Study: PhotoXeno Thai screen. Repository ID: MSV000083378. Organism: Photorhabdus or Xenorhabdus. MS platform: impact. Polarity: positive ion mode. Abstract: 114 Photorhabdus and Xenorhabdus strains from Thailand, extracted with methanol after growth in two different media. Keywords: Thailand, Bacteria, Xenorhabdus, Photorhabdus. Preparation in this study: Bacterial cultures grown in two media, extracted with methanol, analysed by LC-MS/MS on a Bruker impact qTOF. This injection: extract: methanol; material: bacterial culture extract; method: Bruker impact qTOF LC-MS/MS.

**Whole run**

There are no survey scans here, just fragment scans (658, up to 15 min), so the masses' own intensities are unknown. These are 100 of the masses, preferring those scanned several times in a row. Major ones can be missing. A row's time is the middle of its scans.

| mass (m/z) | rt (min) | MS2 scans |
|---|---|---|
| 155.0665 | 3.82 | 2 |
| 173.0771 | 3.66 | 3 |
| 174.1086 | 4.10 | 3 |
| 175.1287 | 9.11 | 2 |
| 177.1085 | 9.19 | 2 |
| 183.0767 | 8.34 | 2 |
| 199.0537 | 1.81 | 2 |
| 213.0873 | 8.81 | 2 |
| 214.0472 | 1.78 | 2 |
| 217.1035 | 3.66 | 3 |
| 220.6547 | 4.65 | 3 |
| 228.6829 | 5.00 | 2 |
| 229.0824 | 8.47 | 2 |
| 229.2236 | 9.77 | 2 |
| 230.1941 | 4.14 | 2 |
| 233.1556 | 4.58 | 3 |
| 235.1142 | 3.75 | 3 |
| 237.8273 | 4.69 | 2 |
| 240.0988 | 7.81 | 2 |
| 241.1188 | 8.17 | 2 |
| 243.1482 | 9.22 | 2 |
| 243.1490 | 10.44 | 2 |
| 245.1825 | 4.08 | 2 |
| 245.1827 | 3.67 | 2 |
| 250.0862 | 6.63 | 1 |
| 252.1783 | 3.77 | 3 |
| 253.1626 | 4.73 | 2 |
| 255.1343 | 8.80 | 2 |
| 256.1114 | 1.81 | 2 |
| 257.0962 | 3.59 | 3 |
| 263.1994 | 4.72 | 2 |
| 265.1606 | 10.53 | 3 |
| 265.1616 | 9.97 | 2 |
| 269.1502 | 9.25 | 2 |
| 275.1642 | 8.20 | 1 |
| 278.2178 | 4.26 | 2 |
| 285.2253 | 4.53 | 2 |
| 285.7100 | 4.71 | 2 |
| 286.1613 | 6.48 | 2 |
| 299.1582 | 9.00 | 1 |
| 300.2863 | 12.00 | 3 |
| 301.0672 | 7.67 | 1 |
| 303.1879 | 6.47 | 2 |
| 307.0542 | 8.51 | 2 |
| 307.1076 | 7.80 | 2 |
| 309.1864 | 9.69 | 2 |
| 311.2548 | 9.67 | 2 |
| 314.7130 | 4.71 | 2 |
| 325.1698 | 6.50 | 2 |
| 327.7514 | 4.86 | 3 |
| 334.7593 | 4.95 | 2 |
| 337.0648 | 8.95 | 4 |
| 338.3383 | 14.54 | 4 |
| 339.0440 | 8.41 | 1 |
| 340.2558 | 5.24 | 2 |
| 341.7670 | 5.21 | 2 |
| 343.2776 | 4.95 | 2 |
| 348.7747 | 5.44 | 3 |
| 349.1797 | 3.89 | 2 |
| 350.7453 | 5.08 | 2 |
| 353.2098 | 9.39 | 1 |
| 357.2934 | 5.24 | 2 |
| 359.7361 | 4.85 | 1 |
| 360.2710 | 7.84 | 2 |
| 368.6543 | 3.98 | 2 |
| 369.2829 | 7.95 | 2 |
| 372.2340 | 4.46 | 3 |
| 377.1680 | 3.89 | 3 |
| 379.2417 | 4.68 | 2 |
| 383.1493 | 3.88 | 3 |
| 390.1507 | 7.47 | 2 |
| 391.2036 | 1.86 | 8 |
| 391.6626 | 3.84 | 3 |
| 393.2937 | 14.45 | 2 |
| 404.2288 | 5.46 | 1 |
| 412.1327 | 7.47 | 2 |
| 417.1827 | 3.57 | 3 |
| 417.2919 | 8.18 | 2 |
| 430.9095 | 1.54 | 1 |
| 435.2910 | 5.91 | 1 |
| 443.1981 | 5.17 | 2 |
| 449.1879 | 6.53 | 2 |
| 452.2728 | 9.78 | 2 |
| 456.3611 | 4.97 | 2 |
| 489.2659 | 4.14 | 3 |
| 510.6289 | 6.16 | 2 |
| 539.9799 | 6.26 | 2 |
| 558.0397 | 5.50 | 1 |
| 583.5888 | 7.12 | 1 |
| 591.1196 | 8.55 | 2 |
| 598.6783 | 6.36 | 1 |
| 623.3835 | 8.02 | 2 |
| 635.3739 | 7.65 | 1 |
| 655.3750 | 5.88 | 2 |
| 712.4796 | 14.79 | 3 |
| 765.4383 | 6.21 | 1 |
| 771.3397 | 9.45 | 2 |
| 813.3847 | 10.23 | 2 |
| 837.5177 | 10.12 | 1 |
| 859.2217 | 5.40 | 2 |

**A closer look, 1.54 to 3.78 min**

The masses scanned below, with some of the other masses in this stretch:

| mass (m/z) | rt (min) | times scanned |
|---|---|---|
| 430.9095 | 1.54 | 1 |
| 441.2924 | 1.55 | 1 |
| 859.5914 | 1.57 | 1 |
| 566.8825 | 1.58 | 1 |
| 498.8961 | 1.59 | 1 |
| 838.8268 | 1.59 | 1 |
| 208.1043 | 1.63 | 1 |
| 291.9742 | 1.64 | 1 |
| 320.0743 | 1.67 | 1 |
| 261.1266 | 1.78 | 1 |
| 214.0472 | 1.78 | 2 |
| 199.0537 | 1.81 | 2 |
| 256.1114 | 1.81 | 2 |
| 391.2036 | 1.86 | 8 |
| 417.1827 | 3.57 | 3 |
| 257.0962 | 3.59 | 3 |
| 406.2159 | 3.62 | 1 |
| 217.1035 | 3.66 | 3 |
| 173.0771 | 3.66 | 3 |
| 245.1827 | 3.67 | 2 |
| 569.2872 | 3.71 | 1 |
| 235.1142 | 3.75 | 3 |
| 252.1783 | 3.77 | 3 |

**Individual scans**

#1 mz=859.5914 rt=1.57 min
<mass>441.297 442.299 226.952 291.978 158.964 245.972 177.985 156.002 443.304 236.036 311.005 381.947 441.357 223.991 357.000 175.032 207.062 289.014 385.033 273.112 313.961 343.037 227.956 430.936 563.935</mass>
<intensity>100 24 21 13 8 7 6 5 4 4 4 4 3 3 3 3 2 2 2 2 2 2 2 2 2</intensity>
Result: Ion formula C52H84NaO8+; adduct and structure open.

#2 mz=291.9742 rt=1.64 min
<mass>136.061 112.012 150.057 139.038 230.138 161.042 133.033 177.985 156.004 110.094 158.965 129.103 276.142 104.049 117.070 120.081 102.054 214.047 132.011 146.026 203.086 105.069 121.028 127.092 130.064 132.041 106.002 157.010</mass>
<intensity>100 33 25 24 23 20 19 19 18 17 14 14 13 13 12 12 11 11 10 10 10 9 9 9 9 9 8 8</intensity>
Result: No confident match or formula.

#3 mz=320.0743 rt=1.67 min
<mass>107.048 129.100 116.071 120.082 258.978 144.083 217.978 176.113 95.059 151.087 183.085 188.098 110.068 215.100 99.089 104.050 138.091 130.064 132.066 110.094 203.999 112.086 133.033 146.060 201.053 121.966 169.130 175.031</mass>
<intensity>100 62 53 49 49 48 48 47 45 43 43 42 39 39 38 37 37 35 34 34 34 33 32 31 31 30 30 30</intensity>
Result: Small ions: 116.071 C5H10NO2+, 99.089 C5H11N2+.

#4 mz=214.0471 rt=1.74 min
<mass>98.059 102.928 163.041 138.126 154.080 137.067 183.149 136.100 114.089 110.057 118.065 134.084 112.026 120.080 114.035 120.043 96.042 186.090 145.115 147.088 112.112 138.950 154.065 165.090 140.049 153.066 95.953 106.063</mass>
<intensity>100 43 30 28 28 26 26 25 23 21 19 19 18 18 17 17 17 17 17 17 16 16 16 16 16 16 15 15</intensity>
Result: Precursor loses C2H2O3 to 140.049.

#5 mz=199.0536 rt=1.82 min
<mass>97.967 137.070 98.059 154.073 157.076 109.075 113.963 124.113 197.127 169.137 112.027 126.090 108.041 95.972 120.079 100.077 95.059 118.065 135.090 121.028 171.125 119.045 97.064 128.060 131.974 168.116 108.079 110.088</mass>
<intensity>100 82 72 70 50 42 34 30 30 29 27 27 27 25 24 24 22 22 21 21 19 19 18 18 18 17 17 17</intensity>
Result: Small ions: 100.077 C5H10NO+. Formula candidates: C8H11N2O2S+ 0.20.

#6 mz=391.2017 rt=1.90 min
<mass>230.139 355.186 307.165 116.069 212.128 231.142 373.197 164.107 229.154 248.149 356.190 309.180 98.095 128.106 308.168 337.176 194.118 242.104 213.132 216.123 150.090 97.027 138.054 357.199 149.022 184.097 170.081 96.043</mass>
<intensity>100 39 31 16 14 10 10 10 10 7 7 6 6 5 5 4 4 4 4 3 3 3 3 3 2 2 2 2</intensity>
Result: Fragments: 355.186 C17H27N2O6+, 230.139 C11H20NO4+. C17H31N2O8+; most likely C17H30N2O8 as [M+H]+. No structure assigned.
Candidates for C17H30N2O8 [M+H]+, with the chance of each: 0.17 CC(C)CC(NCC(=O)C(O)C(O)C(O)CO)C(=O)N1CCCC1C(=O)O (in silico); 0.03 CCC(C)C(NCC(=O)C(O)C(O)C(O)CO)C(=O)N1CCCC1C(=O)O (in silico); 0.80 not listed

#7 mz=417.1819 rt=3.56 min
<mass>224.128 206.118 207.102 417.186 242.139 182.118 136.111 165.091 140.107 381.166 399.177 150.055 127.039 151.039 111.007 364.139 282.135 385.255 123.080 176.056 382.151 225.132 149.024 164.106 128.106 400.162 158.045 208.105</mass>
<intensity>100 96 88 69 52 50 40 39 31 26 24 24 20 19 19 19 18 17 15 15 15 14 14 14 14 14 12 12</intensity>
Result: Best ion formula, uncertain: C18H29N2O9+.

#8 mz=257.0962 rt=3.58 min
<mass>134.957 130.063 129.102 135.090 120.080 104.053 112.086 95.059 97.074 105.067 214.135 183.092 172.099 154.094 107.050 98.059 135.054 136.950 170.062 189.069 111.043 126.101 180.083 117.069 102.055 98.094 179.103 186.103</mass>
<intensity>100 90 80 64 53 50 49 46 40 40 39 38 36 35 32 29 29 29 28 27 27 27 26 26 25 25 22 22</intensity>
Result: Small ions: 102.055 C4H8NO2+, 98.094 C6H12N+.

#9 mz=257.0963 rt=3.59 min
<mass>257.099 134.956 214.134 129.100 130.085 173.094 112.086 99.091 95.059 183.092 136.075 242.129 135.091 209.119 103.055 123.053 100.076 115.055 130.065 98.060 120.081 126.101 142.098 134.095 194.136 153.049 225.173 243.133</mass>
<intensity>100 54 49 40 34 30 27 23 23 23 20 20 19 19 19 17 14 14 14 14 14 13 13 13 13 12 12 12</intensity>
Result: Small ions: 99.091 C5H11N2+.

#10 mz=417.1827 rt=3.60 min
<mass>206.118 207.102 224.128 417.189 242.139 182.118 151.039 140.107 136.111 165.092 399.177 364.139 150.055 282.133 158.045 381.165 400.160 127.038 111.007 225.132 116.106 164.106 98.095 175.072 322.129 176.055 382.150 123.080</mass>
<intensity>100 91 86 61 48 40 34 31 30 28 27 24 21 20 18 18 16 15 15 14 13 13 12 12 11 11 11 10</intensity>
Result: Precursor loses NH3 to 400.160, 2 H2O to 381.165. Fragments: 207.102 C12H15O3+, 206.118 C12H16NO2+. Best ion formula, uncertain: C18H29N2O9+.

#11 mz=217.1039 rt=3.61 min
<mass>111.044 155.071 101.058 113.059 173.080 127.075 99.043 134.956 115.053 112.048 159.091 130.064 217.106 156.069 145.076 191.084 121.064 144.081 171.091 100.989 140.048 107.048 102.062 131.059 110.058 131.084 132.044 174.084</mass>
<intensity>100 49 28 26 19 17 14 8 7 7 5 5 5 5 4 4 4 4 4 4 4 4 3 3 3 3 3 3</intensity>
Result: Formula candidates: C10H17O5+ 0.29. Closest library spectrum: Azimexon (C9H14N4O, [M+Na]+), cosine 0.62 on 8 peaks; too weak to name it.

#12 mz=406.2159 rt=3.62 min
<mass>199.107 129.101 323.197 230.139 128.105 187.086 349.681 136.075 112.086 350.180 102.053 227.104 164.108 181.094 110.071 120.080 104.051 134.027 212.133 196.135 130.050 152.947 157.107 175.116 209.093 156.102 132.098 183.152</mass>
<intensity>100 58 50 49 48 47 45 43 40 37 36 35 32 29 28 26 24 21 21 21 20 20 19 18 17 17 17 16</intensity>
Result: Small ions: 102.053 C4H8NO2+.

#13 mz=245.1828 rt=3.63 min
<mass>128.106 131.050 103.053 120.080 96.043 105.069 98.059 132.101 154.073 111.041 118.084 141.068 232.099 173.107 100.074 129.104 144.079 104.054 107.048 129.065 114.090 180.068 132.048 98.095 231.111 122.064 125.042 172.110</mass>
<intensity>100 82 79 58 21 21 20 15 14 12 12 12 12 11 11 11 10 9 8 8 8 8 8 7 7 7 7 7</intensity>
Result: Small ions: 118.084 C5H12NO2+, 98.095 C6H12N+.

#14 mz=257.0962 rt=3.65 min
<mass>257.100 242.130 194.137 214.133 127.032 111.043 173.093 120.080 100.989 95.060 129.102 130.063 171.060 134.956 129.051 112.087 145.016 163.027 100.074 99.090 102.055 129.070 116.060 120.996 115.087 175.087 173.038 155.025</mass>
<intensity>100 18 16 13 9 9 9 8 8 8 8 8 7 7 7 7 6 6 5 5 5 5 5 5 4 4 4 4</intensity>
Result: Small ions: 115.087 C5H11N2O+, 102.055 C4H8NO2+, 99.090 C5H11N2+.

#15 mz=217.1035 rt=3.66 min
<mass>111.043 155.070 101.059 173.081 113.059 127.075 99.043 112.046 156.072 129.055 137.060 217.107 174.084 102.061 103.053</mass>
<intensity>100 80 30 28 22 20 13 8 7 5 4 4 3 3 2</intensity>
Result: Formula candidates: C10H17O5+ 0.25.

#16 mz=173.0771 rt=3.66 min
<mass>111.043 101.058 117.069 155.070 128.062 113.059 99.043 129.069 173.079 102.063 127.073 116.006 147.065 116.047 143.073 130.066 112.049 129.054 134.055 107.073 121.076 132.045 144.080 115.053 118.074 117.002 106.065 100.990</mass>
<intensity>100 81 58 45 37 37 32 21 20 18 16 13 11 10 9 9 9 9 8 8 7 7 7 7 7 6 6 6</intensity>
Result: Precursor loses CH2O2 to 127.073. C8H13O4+; most likely C8H12O4 as [M+H]+. No structure assigned.

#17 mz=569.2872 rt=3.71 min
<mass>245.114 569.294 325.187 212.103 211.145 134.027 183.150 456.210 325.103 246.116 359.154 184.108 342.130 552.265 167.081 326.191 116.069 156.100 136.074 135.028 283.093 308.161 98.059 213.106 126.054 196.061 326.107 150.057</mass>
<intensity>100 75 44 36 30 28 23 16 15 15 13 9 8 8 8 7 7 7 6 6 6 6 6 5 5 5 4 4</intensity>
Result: Fragments: 325.103 C14H17N2O7+, 212.103 C9H14N3O3+, 183.150 C10H19N2O+. C25H41N6O9+; most likely C25H40N6O9 as [M+H]+. No structure assigned.

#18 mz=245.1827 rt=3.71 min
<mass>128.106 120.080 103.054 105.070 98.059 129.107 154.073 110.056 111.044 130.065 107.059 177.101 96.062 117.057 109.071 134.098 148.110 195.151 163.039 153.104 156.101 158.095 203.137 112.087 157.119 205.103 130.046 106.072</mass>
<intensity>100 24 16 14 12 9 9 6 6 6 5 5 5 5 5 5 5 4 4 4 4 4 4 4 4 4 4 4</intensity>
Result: Formula candidates: C12H25N2O3+ 0.09.

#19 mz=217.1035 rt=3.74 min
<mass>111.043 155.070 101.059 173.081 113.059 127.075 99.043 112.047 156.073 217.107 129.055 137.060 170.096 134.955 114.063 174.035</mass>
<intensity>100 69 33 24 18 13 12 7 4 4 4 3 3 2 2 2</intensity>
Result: Formula candidates: C10H17O5+ 0.21.

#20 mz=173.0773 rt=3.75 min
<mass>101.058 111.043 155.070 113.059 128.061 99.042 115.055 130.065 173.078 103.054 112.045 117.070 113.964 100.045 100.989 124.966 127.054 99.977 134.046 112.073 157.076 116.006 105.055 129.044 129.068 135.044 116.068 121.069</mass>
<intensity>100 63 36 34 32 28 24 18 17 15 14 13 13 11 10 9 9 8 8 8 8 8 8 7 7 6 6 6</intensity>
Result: Assigned product ions: 111.043 C6H7O2+, 101.058 C5H9O2+. C8H13O4+; most likely C8H12O4 as [M+H]+. No structure assigned.

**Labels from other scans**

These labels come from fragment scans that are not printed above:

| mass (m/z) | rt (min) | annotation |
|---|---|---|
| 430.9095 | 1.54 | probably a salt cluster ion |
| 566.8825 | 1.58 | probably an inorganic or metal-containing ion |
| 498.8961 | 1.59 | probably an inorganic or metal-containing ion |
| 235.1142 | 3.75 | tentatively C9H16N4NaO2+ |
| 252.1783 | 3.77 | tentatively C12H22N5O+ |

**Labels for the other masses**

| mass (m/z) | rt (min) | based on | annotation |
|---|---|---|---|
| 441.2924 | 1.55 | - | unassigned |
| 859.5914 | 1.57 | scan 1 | C52H84NaO8+ |
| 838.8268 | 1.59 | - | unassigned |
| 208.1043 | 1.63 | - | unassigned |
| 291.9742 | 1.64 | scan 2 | unassigned |
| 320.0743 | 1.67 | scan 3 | unassigned |
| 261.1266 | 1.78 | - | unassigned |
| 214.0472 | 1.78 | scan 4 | unassigned |
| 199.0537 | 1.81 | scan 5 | unassigned |
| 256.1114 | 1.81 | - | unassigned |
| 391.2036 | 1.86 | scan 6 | probably C17H30N2O8 [M+H]+ |
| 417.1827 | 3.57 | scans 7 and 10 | tentatively C18H29N2O9+ |
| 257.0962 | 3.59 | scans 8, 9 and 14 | unassigned |
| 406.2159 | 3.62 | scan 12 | unassigned |
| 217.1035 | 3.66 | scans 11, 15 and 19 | unassigned |
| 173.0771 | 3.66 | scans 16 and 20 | probably C8H12O4 [M+H]+ |
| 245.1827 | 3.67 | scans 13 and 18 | unassigned |
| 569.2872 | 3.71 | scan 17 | probably C25H40N6O9 [M+H]+ |